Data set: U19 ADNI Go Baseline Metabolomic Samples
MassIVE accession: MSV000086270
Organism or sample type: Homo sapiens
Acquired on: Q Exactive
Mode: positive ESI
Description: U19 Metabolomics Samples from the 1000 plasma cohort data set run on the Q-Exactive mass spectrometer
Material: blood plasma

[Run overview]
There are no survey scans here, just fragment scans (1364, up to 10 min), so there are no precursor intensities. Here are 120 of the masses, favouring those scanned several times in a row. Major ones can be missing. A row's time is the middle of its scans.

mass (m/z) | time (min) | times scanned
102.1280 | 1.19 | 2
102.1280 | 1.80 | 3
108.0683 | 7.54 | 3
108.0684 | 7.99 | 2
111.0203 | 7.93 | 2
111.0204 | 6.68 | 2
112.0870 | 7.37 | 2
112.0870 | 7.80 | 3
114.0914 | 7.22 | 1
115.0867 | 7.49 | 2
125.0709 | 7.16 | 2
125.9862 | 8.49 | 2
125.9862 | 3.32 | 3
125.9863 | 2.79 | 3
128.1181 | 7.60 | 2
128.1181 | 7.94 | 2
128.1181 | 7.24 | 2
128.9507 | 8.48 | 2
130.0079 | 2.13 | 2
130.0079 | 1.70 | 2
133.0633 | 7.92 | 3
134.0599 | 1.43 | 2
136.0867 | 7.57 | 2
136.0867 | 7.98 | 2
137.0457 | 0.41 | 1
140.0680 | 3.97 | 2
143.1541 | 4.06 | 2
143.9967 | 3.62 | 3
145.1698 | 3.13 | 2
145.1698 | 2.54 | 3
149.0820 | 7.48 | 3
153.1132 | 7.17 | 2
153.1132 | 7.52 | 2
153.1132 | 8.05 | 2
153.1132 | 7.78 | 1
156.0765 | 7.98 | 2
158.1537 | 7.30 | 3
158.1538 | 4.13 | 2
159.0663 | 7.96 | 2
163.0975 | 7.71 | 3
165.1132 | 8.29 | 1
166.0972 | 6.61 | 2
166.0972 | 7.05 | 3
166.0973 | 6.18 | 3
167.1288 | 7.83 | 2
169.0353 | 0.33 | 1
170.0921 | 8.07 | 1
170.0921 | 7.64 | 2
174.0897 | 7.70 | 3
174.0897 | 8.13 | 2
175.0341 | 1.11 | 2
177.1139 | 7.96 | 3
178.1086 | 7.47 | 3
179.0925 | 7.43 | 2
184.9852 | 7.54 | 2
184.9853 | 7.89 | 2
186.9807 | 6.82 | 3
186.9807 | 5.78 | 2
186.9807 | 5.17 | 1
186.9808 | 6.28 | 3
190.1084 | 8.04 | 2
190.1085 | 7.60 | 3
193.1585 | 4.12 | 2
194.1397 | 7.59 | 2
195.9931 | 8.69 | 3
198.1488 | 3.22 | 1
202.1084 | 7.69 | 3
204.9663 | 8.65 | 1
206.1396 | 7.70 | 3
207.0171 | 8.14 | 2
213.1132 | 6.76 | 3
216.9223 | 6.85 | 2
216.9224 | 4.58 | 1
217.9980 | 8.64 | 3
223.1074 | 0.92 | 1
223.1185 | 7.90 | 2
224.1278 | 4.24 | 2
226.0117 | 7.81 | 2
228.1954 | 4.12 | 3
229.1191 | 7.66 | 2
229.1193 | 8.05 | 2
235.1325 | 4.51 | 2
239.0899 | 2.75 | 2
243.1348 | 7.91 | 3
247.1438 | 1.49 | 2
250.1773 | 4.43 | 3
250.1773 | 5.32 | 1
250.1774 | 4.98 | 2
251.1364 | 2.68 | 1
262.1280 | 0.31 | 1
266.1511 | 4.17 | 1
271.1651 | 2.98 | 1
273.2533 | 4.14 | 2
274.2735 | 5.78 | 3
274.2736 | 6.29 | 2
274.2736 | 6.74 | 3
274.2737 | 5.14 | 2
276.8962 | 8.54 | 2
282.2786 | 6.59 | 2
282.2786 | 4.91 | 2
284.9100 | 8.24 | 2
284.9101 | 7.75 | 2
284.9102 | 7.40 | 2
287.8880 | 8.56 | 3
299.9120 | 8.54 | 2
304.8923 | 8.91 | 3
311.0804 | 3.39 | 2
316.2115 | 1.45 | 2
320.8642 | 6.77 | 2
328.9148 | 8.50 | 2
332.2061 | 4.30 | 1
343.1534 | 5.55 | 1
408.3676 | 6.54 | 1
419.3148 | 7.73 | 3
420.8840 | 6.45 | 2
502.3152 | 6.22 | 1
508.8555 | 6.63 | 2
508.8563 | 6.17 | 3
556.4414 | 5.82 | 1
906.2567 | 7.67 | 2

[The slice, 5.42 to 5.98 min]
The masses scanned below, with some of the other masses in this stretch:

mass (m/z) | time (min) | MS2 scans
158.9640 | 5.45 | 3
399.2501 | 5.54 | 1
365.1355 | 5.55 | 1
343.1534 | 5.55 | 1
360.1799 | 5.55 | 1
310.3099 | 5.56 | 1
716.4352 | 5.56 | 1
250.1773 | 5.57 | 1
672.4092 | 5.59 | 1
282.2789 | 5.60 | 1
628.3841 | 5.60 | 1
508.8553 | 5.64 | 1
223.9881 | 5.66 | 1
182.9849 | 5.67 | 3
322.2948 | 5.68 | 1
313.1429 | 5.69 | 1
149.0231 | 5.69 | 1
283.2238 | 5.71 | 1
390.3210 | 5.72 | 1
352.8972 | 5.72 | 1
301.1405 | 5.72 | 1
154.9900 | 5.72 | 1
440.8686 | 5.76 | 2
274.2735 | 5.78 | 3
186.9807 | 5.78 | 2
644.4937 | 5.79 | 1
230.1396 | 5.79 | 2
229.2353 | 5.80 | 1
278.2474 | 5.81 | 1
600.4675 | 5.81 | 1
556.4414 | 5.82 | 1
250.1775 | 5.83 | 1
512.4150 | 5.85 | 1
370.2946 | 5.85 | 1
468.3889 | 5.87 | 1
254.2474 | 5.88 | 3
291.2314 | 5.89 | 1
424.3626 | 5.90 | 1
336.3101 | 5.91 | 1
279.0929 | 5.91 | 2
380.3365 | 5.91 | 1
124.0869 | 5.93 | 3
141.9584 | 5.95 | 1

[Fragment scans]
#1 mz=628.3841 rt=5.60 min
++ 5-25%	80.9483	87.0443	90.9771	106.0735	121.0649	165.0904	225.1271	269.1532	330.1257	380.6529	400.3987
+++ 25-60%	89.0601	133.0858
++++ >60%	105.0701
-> Small ions: 133.0858 C6H13O3+, 121.0649 C8H9O+, 105.0701 C8H9+, 89.0601 C4H9O2+, 87.0443 C4H7O2+. Commonly read as 133.0858 (polyethylene glycol unit), 89.0601 (polyethylene glycol unit), though other structures fit. Ranked ion formulas (unconfirmed): C36H54NO8+ 0.44. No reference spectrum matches.

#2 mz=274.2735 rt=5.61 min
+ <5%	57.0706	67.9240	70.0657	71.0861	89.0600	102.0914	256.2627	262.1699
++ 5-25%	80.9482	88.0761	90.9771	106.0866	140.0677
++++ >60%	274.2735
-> Ion formula C16H36NO2+; adduct and structure open.

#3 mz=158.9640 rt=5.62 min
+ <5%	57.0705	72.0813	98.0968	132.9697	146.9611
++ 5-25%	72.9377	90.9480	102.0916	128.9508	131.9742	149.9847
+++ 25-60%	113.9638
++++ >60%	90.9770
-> Likely salt cluster ion. Confidence 0.80.

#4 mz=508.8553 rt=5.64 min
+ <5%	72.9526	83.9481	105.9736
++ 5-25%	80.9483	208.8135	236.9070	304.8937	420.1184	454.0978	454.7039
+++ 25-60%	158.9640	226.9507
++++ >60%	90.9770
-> Likely inorganic or metal-containing ion. Confidence 0.80.

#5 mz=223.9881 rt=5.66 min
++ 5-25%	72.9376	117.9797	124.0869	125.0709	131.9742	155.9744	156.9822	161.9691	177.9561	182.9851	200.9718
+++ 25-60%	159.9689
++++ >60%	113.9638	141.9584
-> Likely inorganic or metal-containing ion. Confidence 0.80.

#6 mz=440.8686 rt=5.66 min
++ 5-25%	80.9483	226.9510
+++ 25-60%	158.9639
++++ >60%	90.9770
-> Likely inorganic or metal-containing ion. Confidence 0.80.

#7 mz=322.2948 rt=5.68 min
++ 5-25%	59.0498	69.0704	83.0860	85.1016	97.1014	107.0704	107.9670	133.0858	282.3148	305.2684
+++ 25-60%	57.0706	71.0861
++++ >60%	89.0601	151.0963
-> C17H40NO4+; most likely C17H36O4 as [M+NH4]+. No structure assigned. Confidence 0.93. Likely class: Organooxygen compounds.
Peaks: 305.2684 C17H37O4+ loss of NH3; 151.0963 C6H15O4+; 107.0704 C4H11O3+; 97.1014 C7H13+; 85.1016 C6H13+; 83.0860 C6H11+; 71.0861 C5H11+; 69.0704 C5H9+; 59.0498 C3H7O+; 57.0706 C4H9+

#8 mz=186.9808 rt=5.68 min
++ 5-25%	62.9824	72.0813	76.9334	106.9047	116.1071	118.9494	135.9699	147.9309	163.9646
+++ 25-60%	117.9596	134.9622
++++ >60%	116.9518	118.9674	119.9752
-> Likely inorganic or metal-containing ion. Confidence 0.80.

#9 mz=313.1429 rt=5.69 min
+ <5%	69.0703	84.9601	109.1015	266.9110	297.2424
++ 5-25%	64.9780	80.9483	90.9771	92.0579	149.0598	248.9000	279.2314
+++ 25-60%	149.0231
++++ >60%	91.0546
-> [M+H]+ of C19H20O4; probably Benzyl butyl phthalate, CCCCOC(=O)c1ccccc1C(=O)OCc1ccccc1 or a near isomer. Confidence 0.88. Likely class: Benzene and substituted derivatives.
Peaks: 149.0598 C9H9O2+; 149.0231 C8H5O3+; 109.1015 C8H13+; 91.0546 C7H7+

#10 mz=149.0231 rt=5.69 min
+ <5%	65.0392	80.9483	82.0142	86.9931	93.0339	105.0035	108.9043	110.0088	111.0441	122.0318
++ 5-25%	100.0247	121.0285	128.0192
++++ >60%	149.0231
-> Ion formula C8H5O3+; adduct and structure open. Possibly formed in the source.

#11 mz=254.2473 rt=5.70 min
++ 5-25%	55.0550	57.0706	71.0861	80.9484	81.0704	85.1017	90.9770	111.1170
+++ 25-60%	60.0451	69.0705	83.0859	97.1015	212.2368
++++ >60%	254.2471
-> C16H32NO+; most likely C16H31NO as [M+H]+. No structure assigned. Confidence 0.78.
Peaks: 254.2471 C16H32NO+ precursor; 212.2368 C14H30N+ loss of C2H2O; 111.1170 C8H15+; 97.1015 C7H13+; 85.1017 C6H13+; 83.0859 C6H11+; 81.0704 C6H9+; 71.0861 C5H11+; 69.0705 C5H9+; 60.0451 C2H6NO+; 57.0706 C4H9+; 55.0550 C4H7+

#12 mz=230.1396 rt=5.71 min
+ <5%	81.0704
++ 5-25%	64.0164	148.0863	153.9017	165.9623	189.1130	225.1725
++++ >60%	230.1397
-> Tentative composition C12H16N5+. A better scan would help confirm this.

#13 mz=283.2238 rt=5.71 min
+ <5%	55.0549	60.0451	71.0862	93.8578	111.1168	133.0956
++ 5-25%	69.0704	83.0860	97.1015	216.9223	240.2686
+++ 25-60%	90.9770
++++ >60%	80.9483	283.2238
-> Tentative composition C15H32NaO3+. This ion alone may not settle the call.

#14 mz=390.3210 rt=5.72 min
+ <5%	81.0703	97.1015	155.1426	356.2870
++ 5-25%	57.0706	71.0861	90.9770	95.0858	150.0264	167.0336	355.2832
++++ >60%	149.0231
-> Ion formula C21H44NO5+; adduct and structure open.

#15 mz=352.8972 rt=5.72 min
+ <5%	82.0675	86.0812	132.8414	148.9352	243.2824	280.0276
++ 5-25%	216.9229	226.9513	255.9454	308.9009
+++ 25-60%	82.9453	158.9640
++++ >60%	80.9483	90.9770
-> Likely inorganic or metal-containing ion. Confidence 0.80.

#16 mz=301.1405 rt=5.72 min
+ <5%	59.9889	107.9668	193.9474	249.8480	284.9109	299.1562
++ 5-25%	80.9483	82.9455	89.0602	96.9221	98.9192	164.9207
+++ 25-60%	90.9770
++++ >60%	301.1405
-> Tentative composition C16H22NaO4+. A better scan would help confirm this.

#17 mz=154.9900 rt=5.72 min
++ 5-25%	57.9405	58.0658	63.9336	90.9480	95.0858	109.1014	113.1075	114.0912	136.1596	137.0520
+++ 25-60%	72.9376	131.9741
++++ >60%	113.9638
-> Likely inorganic or metal-containing ion. Confidence 0.80.

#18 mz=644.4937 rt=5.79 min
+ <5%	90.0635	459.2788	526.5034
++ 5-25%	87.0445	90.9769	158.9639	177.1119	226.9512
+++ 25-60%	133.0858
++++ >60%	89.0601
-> Tentatively CCCCCCCCCCCCOCCOCCOCCOCCOCCOCCOCCOCCOCCOCCO or a related isomer (C32H66O11, [M+NH4]+). Confidence 0.66. Likely class: Organooxygen compounds.
Peaks: 459.2788 C20H43O11+; 177.1119 C8H17O4+; 133.0858 C6H13O3+; 89.0601 C4H9O2+; 87.0445 C4H7O2+

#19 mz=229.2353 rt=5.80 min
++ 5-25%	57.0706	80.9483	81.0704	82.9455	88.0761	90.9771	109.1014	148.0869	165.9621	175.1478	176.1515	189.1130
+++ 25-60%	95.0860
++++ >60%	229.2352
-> Ion formula C14H30NO+; adduct and structure open. What was isolated is the M+1 isotope of that ion.

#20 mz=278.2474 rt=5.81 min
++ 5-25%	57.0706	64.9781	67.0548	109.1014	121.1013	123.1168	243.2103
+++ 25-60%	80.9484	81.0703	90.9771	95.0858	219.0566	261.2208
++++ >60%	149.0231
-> Tentative composition C18H32NO+. Much of the strong signal is not assigned to this ion.

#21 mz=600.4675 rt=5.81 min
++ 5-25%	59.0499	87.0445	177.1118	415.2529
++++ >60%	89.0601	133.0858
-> [M+NH4]+ of C30H62O10; probably Polidocanol, CCCCCCCCCCCCOCCOCCOCCOCCOCCOCCOCCOCCOCCO or a near isomer. Confidence 0.84. Likely class: Organooxygen compounds.
Peaks: 415.2529 C18H39O10+; 177.1118 C8H17O4+; 133.0858 C6H13O3+; 89.0601 C4H9O2+; 87.0445 C4H7O2+; 59.0499 C3H7O+

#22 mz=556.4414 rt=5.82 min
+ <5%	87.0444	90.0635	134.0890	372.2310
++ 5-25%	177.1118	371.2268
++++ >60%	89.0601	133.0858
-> [M+NH4]+ of C28H58O9; probably Octaethylene glycol monododecyl ether, CCCCCCCCCCCCOCCOCCOCCOCCOCCOCCOCCOCCO or a near isomer. Confidence 0.74. Likely class: Organooxygen compounds.
Peaks: 371.2268 C16H35O9+; 177.1118 C8H17O4+; 133.0858 C6H13O3+; 89.0601 C4H9O2+

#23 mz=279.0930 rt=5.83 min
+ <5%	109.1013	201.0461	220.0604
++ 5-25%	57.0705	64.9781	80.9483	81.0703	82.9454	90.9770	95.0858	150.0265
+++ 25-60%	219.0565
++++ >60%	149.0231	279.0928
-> Ion formula C18H16OP+; adduct and structure open. Much of the strong signal is not assigned to this ion.

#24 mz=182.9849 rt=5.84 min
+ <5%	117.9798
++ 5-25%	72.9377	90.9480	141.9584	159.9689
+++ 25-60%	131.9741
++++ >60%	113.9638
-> Likely inorganic or metal-containing ion. Confidence 0.80.

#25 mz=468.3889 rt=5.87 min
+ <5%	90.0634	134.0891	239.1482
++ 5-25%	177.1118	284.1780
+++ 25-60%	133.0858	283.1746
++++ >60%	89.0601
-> C24H54NO7+; most likely C24H50O7 as [M+NH4]+. No structure assigned. Confidence 0.84. Likely class: Organooxygen compounds.
Peaks: 283.1746 C12H27O7+
Chance of each structure for C24H50O7 [M+NH4]+: Hexaethylene glycol monododecyl ether, CCCCCCCCCCCCOCCOCCOCCOCCOCCOCCO (38%); CCCCCCCCCCC(C)OCCOCCOCCOCCOCCOCCO (in silico) (5%); something else (57%)

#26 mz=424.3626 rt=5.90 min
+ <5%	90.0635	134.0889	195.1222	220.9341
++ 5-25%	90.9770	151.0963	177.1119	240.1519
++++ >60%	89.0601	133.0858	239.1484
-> [M+NH4]+ of C22H46O6; probably Laureth-5, CCCCCCCCCCCCOCCOCCOCCOCCOCCO or a near isomer. Confidence 0.78. Likely class: Organooxygen compounds.
Peaks: 239.1484 C10H23O6+; 195.1222 C8H19O5+; 151.0963 C6H15O4+
Chance of each structure for C22H46O6 [M+NH4]+: Laureth-5, CCCCCCCCCCCCOCCOCCOCCOCCOCCO (49%); CCCCCCCCCCC(C)OCCOCCOCCOCCOCCO (17%); CCCCCCCCCC(CC)OCCOCCOCCOCCOCCO (9%); CCCCCCCC(CCCC)OCCOCCOCCOCCOCCO (4%); something else (21%)

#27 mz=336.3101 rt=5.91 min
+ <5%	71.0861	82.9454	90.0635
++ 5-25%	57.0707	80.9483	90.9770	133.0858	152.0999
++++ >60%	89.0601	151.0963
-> [M+NH4]+ of C18H38O4; probably Triethylene Glycol Monododecyl Ether, CCCCCCCCCCCCOCCOCCOCCO or a near isomer. Confidence 0.78. Likely class: Organooxygen compounds.
Peaks: 151.0963 C6H15O4+; 57.0707 C4H9+

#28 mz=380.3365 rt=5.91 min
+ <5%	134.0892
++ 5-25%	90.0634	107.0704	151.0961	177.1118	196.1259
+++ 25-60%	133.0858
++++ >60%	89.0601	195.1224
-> Tentatively 3,6,9,12-Tetraoxatetracosan-1-ol, CCCCCCCCCCCCOCCOCCOCCOCCO or a related isomer (C20H42O5, [M+NH4]+). Confidence 0.69. Likely class: Organooxygen compounds.
Peaks: 195.1224 C8H19O5+; 151.0961 C6H15O4+; 107.0704 C4H11O3+

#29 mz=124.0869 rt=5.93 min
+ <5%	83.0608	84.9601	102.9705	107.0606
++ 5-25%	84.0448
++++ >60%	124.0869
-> Tentative composition C6H10N3+.

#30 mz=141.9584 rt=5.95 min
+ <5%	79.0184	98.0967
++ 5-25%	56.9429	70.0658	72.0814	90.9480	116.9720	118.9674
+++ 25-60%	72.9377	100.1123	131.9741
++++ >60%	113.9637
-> Likely inorganic or metal-containing ion. A better scan would help confirm this. Confidence 0.78.

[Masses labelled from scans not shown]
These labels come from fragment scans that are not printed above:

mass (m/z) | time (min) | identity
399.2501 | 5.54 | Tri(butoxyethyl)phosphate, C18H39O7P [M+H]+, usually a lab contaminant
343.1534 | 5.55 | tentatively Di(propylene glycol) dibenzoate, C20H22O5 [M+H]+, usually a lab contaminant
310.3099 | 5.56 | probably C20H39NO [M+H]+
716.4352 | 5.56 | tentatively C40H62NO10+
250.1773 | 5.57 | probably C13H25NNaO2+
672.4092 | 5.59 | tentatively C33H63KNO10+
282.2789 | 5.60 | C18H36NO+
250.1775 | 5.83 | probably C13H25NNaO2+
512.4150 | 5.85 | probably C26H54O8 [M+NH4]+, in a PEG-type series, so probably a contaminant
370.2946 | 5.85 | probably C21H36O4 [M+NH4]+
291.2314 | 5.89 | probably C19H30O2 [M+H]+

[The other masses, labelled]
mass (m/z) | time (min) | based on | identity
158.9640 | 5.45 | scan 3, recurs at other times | probably a salt cluster ion (perhaps background, or a peak's tail)
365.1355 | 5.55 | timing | probably [M+Na]+ of the molecule that gives 343.1534 (tentatively Di(propylene glycol) dibenzoate), usually a lab contaminant
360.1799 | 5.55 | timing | probably [M+NH4]+ of the molecule that gives 343.1534 (tentatively Di(propylene glycol) dibenzoate), usually a lab contaminant
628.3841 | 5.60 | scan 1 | unknown
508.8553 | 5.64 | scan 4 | probably an inorganic or metal-containing ion
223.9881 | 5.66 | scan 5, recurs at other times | probably an inorganic or metal-containing ion (perhaps background, or a peak's tail)
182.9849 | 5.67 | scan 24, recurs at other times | probably an inorganic or metal-containing ion (perhaps background, or a peak's tail)
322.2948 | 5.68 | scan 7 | probably C17H36O4 [M+NH4]+
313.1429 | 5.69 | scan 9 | likely Benzyl butyl phthalate or an isomer, C19H20O4 [M+H]+, usually a lab contaminant
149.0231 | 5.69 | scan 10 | probably C8H5O3+
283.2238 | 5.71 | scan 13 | tentatively C15H32NaO3+
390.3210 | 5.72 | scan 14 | probably C21H44NO5+
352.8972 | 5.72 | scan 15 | probably an inorganic or metal-containing ion
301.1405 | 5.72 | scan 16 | tentatively C16H22NaO4+
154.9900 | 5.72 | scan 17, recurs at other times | probably an inorganic or metal-containing ion (perhaps background, or a peak's tail)
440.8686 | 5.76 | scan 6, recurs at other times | probably an inorganic or metal-containing ion (perhaps background, or a peak's tail)
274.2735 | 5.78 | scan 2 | probably C16H36NO2+
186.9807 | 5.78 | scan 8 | probably an inorganic or metal-containing ion
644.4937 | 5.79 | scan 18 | tentatively CCCCCCCCCCCCOCCOCCOCCOCCOCCOCCOCCOCCOCCOCCO or an isomer, C32H66O11 [M+NH4]+, usually a lab contaminant
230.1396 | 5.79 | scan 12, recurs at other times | tentatively C12H16N5+ (perhaps background, or a peak's tail)
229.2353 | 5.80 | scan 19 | perhaps an isotope peak of C14H30NO+
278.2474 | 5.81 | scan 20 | tentatively C18H32NO+ (the spectrum may be mixed)
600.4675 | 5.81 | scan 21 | likely Polidocanol or an isomer, C30H62O10 [M+NH4]+, usually a lab contaminant
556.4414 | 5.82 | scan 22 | likely Octaethylene glycol monododecyl ether or an isomer, C28H58O9 [M+NH4]+, usually a lab contaminant
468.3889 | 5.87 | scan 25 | probably C24H50O7 [M+NH4]+, in a PEG-type series, so probably a contaminant
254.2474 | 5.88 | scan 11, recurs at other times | probably C16H31NO [M+H]+ (perhaps background, or a peak's tail)
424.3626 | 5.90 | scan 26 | likely Laureth-5 or an isomer, C22H46O6 [M+NH4]+, usually a lab contaminant
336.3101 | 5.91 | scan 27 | likely Triethylene Glycol Monododecyl Ether or an isomer, C18H38O4 [M+NH4]+, usually a lab contaminant
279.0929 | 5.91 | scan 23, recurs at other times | probably C18H16OP+ (the spectrum may be mixed) (perhaps background, or a peak's tail)
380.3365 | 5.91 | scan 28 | tentatively 3,6,9,12-Tetraoxatetracosan-1-ol or an isomer, C20H42O5 [M+NH4]+, usually a lab contaminant
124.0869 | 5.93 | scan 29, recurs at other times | tentatively C6H10N3+ (perhaps background, or a peak's tail)
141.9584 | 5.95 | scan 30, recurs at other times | probably an inorganic or metal-containing ion (perhaps background, or a peak's tail)

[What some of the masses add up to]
- At 5.55 min, 3 masses probably come from one molecule, tentatively Di(propylene glycol) dibenzoate (C20H22O5), usually a lab contaminant: 343.1534 [M+H]+, 365.1355 [M+Na]+ and 360.1799 [M+NH4]+.